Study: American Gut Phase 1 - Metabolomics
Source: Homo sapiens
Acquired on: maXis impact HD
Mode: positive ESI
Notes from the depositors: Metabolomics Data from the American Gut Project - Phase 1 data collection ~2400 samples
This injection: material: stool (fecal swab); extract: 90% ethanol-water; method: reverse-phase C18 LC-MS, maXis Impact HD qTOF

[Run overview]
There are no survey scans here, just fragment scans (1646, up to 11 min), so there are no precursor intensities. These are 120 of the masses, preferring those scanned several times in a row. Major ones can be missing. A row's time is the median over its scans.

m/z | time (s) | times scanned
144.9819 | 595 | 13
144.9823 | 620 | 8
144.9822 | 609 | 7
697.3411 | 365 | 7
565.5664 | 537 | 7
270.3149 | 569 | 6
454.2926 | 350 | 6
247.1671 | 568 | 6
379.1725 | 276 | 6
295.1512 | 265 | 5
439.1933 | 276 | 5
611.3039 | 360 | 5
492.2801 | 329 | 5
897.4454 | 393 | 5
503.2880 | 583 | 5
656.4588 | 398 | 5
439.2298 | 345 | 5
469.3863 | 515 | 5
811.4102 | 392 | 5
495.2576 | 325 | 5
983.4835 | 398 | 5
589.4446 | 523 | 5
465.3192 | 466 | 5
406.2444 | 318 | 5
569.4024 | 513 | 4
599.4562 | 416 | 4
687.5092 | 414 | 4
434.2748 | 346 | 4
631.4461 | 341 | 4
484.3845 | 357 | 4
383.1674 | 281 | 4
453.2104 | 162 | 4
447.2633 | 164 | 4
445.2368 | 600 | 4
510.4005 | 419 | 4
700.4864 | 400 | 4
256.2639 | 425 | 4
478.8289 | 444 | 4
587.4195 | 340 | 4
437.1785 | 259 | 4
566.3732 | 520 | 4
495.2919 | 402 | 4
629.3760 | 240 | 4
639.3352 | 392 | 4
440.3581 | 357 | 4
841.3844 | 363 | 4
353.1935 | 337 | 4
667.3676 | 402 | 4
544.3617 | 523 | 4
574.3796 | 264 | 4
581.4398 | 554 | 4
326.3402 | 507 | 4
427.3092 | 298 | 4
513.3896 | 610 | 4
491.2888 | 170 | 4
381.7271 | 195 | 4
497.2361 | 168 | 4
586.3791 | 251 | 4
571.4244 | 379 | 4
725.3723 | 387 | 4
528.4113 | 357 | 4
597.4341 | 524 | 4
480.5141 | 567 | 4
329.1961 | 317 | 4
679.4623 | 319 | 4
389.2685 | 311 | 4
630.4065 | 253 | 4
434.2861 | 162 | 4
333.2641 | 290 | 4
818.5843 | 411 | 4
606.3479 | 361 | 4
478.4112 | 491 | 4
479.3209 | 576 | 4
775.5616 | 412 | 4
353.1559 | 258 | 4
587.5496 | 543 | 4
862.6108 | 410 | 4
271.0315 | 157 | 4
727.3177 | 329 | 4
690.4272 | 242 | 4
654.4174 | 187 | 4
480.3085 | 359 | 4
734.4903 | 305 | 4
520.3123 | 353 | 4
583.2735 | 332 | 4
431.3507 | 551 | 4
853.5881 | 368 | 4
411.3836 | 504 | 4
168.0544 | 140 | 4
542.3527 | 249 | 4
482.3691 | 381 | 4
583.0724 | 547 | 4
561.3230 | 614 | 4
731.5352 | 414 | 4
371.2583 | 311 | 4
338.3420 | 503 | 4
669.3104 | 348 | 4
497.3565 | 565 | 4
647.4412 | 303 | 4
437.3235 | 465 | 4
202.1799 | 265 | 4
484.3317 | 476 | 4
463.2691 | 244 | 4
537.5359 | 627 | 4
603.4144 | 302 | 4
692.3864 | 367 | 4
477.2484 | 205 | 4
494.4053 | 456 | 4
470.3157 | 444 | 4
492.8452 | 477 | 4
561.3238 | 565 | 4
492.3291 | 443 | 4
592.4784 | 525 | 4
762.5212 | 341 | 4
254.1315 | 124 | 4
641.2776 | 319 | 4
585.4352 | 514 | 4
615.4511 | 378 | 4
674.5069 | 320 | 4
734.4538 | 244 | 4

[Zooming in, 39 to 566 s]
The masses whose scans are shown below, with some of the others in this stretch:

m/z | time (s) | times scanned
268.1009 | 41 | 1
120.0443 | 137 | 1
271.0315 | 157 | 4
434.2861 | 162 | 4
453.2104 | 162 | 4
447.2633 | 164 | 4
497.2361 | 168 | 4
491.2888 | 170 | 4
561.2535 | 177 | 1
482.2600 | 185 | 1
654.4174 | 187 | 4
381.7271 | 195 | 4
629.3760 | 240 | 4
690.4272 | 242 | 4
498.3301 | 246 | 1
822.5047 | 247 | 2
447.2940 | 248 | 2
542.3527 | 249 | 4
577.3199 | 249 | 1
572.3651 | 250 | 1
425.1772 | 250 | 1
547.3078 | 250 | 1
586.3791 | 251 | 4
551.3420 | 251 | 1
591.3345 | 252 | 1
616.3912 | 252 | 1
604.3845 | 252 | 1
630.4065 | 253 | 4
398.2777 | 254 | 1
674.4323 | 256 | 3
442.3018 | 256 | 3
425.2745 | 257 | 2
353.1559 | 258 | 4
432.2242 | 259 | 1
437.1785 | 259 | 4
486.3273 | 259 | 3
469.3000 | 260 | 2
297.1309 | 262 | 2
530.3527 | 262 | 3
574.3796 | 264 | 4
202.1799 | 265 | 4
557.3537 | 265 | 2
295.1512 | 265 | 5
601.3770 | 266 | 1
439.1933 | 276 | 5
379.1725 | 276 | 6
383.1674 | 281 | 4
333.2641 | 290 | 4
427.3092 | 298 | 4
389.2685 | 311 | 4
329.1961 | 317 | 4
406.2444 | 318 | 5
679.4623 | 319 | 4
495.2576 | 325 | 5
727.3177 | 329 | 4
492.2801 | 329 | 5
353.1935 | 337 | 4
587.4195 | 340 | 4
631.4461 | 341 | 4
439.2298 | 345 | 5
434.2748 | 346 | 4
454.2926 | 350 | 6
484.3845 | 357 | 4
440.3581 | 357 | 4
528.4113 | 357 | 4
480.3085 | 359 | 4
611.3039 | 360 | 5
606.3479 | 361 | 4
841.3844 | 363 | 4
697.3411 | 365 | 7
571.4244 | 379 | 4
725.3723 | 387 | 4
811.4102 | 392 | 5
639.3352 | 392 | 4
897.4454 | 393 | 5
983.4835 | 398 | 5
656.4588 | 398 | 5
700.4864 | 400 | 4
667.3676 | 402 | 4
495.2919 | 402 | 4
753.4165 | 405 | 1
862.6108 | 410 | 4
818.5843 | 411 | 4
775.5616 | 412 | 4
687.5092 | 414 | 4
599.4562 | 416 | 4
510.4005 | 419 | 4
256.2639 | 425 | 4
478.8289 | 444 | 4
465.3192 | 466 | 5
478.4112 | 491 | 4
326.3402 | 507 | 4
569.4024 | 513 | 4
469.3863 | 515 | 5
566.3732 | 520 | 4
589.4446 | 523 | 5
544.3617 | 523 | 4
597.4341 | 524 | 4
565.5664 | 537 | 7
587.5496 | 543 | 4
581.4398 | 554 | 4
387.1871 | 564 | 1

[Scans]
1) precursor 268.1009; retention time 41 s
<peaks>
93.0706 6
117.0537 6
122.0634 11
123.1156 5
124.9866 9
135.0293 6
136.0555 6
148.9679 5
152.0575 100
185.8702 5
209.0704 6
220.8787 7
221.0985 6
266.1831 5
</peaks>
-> By mass alone: 117.0537 C5H9O3+, 93.0706 C7H9+. No confident formula. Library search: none.

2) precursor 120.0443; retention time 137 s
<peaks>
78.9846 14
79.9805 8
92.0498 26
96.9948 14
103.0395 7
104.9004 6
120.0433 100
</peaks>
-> Ion formula C7H6NO+; adduct and structure open. This scan alone may not settle the call.

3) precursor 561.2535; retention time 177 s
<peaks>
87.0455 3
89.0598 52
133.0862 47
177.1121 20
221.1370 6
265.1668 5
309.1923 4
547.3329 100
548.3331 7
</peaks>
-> By mass alone: 89.0598 C4H9O2+. Often a marker: 89.0598 (polyethylene glycol unit); isomers are possible. No confident formula. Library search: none.

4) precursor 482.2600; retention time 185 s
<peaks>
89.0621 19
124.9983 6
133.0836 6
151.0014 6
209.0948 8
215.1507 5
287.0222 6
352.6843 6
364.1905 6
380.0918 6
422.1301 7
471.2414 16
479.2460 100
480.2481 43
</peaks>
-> Ion formula probably C21H40NO11+. This spectrum alone may not be enough to confirm it. Much of the strong signal is not assigned to this ion.

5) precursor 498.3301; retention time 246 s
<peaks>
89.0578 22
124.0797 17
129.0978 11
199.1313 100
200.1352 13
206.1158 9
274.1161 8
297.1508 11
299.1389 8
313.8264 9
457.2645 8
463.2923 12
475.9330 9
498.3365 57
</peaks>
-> Precursor loses H2O + NH3 to 463.2923. No confident formula. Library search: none.

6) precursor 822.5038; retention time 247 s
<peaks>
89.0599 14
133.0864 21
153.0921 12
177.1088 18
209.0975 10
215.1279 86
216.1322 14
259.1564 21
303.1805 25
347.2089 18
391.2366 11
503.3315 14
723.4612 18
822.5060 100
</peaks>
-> Ion formula probably C37H76NO18+. This scan alone may not settle the call.
Fragment ions:
m/z 89.0599 C4H9O2+
m/z 215.1279 C11H19O4+
m/z 259.1564 C16H21NO2+•
m/z 303.1805 C15H27O6+
m/z 347.2089 C20H29NO4+•
m/z 391.2366 C22H33NO5+•
m/z 822.5060 C37H76NO18+ (precursor)

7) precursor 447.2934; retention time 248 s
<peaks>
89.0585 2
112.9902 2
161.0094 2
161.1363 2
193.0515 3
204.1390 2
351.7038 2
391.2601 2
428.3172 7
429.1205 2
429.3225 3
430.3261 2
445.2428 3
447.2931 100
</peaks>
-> Ion formula probably C21H44NaO8+. Another ion of the same compound would help confirm this.

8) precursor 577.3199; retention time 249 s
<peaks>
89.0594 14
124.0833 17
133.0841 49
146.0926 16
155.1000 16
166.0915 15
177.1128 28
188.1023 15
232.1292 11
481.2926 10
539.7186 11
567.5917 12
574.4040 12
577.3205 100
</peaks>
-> Ion formula probably C28H49O12+. This scan alone may not settle the call.

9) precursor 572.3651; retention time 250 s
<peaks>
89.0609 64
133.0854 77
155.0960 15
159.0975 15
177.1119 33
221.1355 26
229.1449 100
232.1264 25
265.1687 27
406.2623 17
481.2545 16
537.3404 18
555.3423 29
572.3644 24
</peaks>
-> Ion formula probably C26H54NO12+. This scan alone may not settle the call.

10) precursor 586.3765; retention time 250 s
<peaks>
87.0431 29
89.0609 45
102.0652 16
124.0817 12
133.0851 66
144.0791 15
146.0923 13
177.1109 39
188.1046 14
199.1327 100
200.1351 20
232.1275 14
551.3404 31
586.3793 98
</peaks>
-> Ion formula probably C27H56NO12+. This scan alone may not settle the call.
Fragment ions:
m/z 87.0431 C4H7O2+
m/z 177.1109 C8H17O4+
m/z 199.1327 C11H19O3+
m/z 551.3404 C27H51O11+ (H2O + NH3 lost)
m/z 586.3793 C27H56NO12+ (precursor)

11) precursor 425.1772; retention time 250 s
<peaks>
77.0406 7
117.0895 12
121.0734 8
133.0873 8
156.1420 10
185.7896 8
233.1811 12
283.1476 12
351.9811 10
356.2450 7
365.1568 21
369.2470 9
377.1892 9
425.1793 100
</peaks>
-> Ion formula probably C19H30NaO9+. This scan alone may not settle the call.

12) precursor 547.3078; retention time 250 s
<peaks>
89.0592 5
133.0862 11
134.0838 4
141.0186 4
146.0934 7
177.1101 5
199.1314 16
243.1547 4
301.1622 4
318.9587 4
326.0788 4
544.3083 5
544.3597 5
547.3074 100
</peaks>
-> Ion formula probably C27H47O11+. This scan alone may not settle the call.

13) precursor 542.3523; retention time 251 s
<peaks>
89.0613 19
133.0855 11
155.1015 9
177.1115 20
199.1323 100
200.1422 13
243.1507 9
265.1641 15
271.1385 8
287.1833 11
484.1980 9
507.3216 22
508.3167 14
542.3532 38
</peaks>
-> Ion formula probably C25H52NO11+. This scan alone may not settle the call.
Fragment ions:
m/z 177.1115 C8H17O4+
m/z 199.1323 C11H19O3+
m/z 200.1422 C14H18N+
m/z 265.1641 C12H25O6+
m/z 271.1385 C10H23O8+
m/z 287.1833 C15H27O5+
m/z 542.3532 C25H52NO11+ (precursor)

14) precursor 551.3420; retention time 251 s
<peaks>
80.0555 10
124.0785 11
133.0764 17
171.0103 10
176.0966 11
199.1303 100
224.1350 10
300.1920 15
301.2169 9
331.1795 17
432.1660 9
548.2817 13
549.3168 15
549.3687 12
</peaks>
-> No confident formula. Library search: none.

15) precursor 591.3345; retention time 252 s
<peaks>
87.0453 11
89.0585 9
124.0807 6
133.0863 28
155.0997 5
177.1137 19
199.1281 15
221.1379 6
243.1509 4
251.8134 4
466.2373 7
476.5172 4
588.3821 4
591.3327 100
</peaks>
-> Ion formula probably C27H52NaO12+. Another ion of the same compound would help confirm this.

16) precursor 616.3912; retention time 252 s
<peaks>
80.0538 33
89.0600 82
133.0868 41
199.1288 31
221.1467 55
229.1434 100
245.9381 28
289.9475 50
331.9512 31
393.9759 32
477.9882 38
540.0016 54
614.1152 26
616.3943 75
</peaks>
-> By mass alone: 89.0600 C4H9O2+. Often a marker: 89.0600 (polyethylene glycol unit); isomers are possible. No confident formula. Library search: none.

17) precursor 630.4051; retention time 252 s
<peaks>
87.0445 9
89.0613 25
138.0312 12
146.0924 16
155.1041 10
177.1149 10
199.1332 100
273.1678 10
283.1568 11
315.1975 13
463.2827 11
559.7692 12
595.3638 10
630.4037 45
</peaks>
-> C29H60NO13+; most likely C29H56O13 as [M+NH4]+. No structure assigned. This scan alone may not settle the call.
Fragment ions:
m/z 87.0445 C4H7O2+
m/z 138.0312 C7H6O3+•
m/z 199.1332 C11H19O3+
m/z 273.1678 C14H25O5+
m/z 283.1568 C18H21NO2+•
m/z 315.1975 C23H25N+•
m/z 630.4037 C29H60NO13+ (precursor)

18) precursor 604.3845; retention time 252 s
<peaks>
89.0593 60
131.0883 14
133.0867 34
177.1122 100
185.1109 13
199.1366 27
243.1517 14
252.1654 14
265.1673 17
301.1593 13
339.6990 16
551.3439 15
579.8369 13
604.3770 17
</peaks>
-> Ion formula probably C34H54NO8+. This spectrum alone may not be enough to confirm it.

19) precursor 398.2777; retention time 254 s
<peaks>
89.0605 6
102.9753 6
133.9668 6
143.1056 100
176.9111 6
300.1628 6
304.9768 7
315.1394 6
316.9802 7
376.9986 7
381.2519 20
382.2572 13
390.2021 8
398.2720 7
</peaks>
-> Precursor loses NH3 to 381.2519. By mass alone: 89.0605 C4H9O2+. Formula candidates: C24H36N3O2+ 0.43. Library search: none.

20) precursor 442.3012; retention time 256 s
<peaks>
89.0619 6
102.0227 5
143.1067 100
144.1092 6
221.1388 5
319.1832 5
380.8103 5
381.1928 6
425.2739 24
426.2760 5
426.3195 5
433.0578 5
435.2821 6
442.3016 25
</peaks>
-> Tentatively CCCCCC(=O)OCCOCCOCCOCCOCCOCCOCCO (C20H40O9, [M+NH4]+). This scan alone may not settle the call.
Fragment ions:
m/z 143.1067 C8H15O2+
m/z 221.1388 C10H21O5+
m/z 425.2739 C20H41O9+ (NH3 lost)
m/z 442.3016 C20H44NO9+ (precursor)
Possible structures for C20H40O9 [M+NH4]+ (probability):
CCCCCC(=O)OCCOCCOCCOCCOCCOCCOCCO: 0.68
something else: 0.32

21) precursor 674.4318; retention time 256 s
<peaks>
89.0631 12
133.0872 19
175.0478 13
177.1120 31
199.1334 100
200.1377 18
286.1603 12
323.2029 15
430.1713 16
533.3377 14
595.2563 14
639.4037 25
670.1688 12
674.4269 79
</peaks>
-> Ion formula probably C31H64NO14+. This scan alone may not settle the call.

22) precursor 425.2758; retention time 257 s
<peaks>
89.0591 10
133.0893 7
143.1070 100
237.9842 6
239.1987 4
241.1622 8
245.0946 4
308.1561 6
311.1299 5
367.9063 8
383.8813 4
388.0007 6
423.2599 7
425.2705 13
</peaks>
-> Comes out with scan 20, and together they fit one molecule, C20H40O9, as [M+NH4]+ there and [M+H]+ here. The ion is then C20H41O9+.
Fragment ions:
m/z 89.0591 C4H9O2+
m/z 143.1070 C8H15O2+
m/z 425.2705 C20H41O9+ (precursor)

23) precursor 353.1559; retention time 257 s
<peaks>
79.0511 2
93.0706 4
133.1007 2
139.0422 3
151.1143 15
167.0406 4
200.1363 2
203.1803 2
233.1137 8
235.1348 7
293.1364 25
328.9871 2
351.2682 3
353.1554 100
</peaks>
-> Ion formula probably C16H26NaO7+.
Fragment ions:
m/z 93.0706 C7H9+
m/z 233.1137 C12H18NaO3+
m/z 293.1364 C14H22NaO5+ (C2H4O2 lost)
m/z 353.1554 C16H26NaO7+ (precursor)

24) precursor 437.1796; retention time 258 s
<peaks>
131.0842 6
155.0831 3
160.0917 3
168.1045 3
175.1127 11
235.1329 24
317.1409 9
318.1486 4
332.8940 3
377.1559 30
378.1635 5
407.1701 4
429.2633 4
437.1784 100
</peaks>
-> Ion formula C20H30NaO9+; adduct and structure open. This scan alone may not settle the call.
Fragment ions:
m/z 235.1329 C14H19O3+
m/z 377.1559 C18H26NaO7+ (C2H4O2 lost)
m/z 378.1635 C18H27NaO7+•
m/z 437.1784 C20H30NaO9+ (precursor)

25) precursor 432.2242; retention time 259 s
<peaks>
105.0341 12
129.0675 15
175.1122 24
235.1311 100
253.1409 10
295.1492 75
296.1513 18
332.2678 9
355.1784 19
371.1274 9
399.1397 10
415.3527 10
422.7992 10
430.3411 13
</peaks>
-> Ion formula probably C20H34NO9+. This scan alone may not settle the call.

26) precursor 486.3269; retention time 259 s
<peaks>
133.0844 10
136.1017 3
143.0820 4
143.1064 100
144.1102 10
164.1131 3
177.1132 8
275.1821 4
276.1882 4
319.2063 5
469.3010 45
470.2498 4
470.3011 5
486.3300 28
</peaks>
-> Ion formula probably C22H48NO10+. Another ion of the same compound would help confirm this.
Fragment ions:
m/z 143.1064 C8H15O2+
m/z 469.3010 C22H45O10+ (NH3 lost)
m/z 486.3300 C22H48NO10+ (precursor)

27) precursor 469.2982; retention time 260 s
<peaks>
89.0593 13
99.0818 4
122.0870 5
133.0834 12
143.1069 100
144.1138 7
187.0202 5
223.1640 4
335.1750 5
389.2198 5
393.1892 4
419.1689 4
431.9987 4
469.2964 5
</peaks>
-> Ion formula probably C22H45O10+. This scan alone may not settle the call.
Fragment ions:
m/z 89.0593 C4H9O2+
m/z 143.1069 C8H15O2+
m/z 469.2964 C22H45O10+ (precursor)

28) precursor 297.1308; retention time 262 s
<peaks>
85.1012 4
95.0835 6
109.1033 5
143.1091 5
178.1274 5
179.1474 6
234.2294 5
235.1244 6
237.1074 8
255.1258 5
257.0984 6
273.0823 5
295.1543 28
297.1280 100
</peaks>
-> By mass alone: 85.1012 C6H13+. No confident formula. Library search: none.

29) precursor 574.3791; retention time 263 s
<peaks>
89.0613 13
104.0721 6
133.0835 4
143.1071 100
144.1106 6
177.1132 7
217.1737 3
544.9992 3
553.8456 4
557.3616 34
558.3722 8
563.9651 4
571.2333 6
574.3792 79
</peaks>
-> Ion formula C26H56NO12+; adduct and structure open. This scan alone may not settle the call.
Fragment ions:
m/z 143.1071 C8H15O2+
m/z 574.3792 C26H56NO12+ (precursor)

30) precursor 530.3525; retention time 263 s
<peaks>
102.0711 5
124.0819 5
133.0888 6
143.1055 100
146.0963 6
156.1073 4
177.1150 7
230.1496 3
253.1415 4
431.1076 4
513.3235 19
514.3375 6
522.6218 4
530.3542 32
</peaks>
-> Tentatively CCCCCC(=O)OCCOCCOCCOCCOCCOCCOCCOCCOCCO (C24H48O11, [M+NH4]+). Class: Fatty Acyls. This scan alone may not settle the call.
Fragment ions:
m/z 143.1055 C8H15O2+
m/z 513.3235 C24H49O11+ (NH3 lost)
m/z 530.3542 C24H52NO11+ (precursor)
Possible structures for C24H48O11 [M+NH4]+ (probability):
CCCCCC(=O)OCCOCCOCCOCCOCCOCCOCCOCCOCCO: 0.67
something else: 0.33

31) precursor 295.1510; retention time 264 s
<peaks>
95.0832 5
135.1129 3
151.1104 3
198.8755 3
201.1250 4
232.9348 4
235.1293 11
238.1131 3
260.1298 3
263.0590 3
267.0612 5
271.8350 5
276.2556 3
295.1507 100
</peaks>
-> Ion formula probably C14H24NaO5+. This scan alone may not settle the call.

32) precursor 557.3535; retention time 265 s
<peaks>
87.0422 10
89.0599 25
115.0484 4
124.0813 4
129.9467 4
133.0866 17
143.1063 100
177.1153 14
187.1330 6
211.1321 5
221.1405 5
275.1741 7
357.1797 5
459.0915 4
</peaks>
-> Ion formula C26H53O12+; adduct and structure open. This scan alone may not settle the call.
Fragment ions:
m/z 89.0599 C4H9O2+
m/z 143.1063 C8H15O2+
m/z 187.1330 C10H19O3+
m/z 211.1321 C12H19O3+

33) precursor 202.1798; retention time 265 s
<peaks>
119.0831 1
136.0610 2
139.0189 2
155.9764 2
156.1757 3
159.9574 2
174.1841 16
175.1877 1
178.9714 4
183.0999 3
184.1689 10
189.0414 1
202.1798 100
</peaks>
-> C11H24NO2+; most likely C11H23NO2 as [M+H]+. No structure assigned.
Fragment ions:
m/z 174.1841 C10H24NO+ (CO lost)
m/z 184.1689 C11H22NO+ (H2O lost)
m/z 202.1798 C11H24NO2+ (precursor)

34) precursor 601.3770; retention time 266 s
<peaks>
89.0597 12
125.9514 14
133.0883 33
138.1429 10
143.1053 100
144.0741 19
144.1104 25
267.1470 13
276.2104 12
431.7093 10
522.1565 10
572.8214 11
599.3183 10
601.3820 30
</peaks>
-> Ion formula probably C28H57O13+. This scan alone may not settle the call.

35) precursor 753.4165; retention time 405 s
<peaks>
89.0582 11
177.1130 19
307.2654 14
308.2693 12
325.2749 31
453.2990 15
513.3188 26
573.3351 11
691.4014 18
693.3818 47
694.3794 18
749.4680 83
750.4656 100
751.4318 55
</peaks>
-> No confident formula. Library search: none.

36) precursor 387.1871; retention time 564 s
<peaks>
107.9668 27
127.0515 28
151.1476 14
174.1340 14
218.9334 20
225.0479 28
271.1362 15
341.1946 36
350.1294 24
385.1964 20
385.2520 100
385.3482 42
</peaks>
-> By mass alone: 174.1340 C6H16N5O+, 151.1476 C11H19+. No confident formula. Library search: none.

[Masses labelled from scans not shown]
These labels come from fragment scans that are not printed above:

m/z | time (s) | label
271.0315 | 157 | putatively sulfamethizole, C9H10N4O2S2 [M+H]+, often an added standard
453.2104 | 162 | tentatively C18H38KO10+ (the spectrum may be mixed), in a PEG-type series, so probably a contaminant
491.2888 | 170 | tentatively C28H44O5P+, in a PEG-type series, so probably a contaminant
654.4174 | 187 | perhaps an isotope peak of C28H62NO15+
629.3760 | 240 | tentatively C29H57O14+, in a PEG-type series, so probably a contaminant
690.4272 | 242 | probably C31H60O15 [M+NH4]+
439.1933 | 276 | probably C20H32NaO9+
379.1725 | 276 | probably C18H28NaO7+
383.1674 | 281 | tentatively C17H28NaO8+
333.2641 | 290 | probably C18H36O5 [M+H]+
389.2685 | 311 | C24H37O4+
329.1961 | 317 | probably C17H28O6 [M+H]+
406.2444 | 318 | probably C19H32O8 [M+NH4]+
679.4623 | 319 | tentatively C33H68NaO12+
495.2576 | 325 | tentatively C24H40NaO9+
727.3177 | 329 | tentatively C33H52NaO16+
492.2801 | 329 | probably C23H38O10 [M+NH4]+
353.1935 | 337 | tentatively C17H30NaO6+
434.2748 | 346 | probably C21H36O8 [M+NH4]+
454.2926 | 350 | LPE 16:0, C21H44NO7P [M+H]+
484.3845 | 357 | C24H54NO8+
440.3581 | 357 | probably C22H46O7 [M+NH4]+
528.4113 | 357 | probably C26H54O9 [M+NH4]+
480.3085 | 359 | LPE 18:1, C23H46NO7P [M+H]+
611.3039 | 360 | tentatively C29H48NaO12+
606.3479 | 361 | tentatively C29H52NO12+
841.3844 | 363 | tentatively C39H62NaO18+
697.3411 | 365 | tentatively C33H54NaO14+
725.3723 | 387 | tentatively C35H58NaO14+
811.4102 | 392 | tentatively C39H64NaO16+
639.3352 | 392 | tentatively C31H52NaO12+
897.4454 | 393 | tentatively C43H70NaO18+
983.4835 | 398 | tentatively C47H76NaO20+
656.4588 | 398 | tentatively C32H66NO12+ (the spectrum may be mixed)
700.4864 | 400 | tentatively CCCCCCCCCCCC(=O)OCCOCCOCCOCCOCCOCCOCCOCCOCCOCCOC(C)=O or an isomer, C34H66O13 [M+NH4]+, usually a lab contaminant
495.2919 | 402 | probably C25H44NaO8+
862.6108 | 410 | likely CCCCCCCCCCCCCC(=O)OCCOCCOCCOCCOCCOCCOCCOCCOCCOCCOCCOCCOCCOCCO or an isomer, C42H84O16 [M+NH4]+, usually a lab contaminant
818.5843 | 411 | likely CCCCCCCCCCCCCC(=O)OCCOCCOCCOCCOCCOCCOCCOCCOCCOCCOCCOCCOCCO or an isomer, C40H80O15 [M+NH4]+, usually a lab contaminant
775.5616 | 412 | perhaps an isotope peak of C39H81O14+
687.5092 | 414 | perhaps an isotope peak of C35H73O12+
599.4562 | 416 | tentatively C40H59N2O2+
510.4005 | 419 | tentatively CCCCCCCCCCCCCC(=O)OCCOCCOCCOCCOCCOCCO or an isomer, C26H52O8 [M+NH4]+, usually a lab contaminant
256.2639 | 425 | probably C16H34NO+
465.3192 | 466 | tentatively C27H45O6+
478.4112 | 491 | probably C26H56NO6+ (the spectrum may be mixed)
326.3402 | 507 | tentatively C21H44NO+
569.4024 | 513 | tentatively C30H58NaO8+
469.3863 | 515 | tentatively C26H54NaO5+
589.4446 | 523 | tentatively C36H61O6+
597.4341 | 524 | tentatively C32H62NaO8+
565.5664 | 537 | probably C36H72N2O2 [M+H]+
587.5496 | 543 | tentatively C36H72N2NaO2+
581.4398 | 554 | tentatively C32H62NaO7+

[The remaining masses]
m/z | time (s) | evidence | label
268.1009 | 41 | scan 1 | unknown
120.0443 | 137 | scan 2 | probably C7H6NO+
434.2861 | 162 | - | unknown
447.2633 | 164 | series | probably an ethoxylated polymer, one of a series with steps of C2H4O
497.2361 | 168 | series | probably an ethoxylated polymer, one of a series with steps of C2H4O
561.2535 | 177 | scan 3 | unknown
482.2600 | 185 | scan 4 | tentatively C21H40NO11+ (the spectrum may be mixed)
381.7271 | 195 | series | probably an ethoxylated polymer, one of a series with steps of C2H4O
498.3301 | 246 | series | probably an ethoxylated polymer, one of a series with steps of C2H4O
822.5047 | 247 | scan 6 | tentatively C37H76NO18+
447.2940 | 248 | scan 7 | tentatively C21H44NaO8+
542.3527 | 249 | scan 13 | tentatively C25H52NO11+, in a PEG-type series, so probably a contaminant
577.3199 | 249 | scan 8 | tentatively C28H49O12+
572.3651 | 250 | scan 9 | tentatively C26H54NO12+
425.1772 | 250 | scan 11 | tentatively C19H30NaO9+
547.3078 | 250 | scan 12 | tentatively C27H47O11+
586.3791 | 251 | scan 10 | tentatively C27H56NO12+, in a PEG-type series, so probably a contaminant
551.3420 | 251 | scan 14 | unknown
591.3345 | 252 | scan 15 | tentatively C27H52NaO12+
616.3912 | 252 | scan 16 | unknown
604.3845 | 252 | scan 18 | tentatively C34H54NO8+
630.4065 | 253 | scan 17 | probably C29H56O13 [M+NH4]+, in a PEG-type series, so probably a contaminant
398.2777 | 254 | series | probably an ethoxylated polymer, one of a series with steps of C2H4O
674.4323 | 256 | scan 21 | tentatively C31H64NO14+, in a PEG-type series, so probably a contaminant
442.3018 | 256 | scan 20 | tentatively CCCCCC(=O)OCCOCCOCCOCCOCCOCCOCCO, C20H40O9 [M+NH4]+, usually a lab contaminant
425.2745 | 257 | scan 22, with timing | probably [M+H]+ of the molecule that gives 442.3018 (tentatively CCCCCC(=O)OCCOCCOCCOCCOCCOCCOCCO), usually a lab contaminant
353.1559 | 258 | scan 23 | tentatively C16H26NaO7+
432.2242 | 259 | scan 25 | tentatively C20H34NO9+
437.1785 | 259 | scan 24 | probably C20H30NaO9+
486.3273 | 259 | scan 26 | tentatively C22H48NO10+, in a PEG-type series, so probably a contaminant
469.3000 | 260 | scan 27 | tentatively C22H45O10+
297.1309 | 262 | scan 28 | unknown
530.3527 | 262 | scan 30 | tentatively CCCCCC(=O)OCCOCCOCCOCCOCCOCCOCCOCCOCCO, C24H48O11 [M+NH4]+, usually a lab contaminant
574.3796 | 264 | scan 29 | probably C26H56NO12+, in a PEG-type series, so probably a contaminant
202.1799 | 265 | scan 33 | probably C11H23NO2 [M+H]+
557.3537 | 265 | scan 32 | probably C26H53O12+
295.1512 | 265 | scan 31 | tentatively C14H24NaO5+
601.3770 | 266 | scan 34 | tentatively C28H57O13+
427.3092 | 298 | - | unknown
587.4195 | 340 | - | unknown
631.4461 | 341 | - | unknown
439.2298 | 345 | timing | probably [M+Na]+ of the molecule that gives 434.2748 (C21H36O8)
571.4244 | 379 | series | probably an ethoxylated polymer, one of a series with steps of C2H4O
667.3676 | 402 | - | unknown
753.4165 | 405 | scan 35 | unknown
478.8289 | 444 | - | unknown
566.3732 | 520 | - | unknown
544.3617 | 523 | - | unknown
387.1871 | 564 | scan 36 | unknown

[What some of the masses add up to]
- At 256 s, 2 masses probably come from one molecule, tentatively CCCCCC(=O)OCCOCCOCCOCCOCCOCCOCCO (C20H40O9), usually a lab contaminant: 442.3018 [M+NH4]+ and 425.2745 [M+H]+.
- At 346 s, 2 masses probably come from one molecule, C21H36O8: 434.2748 [M+NH4]+ and 439.2298 [M+Na]+.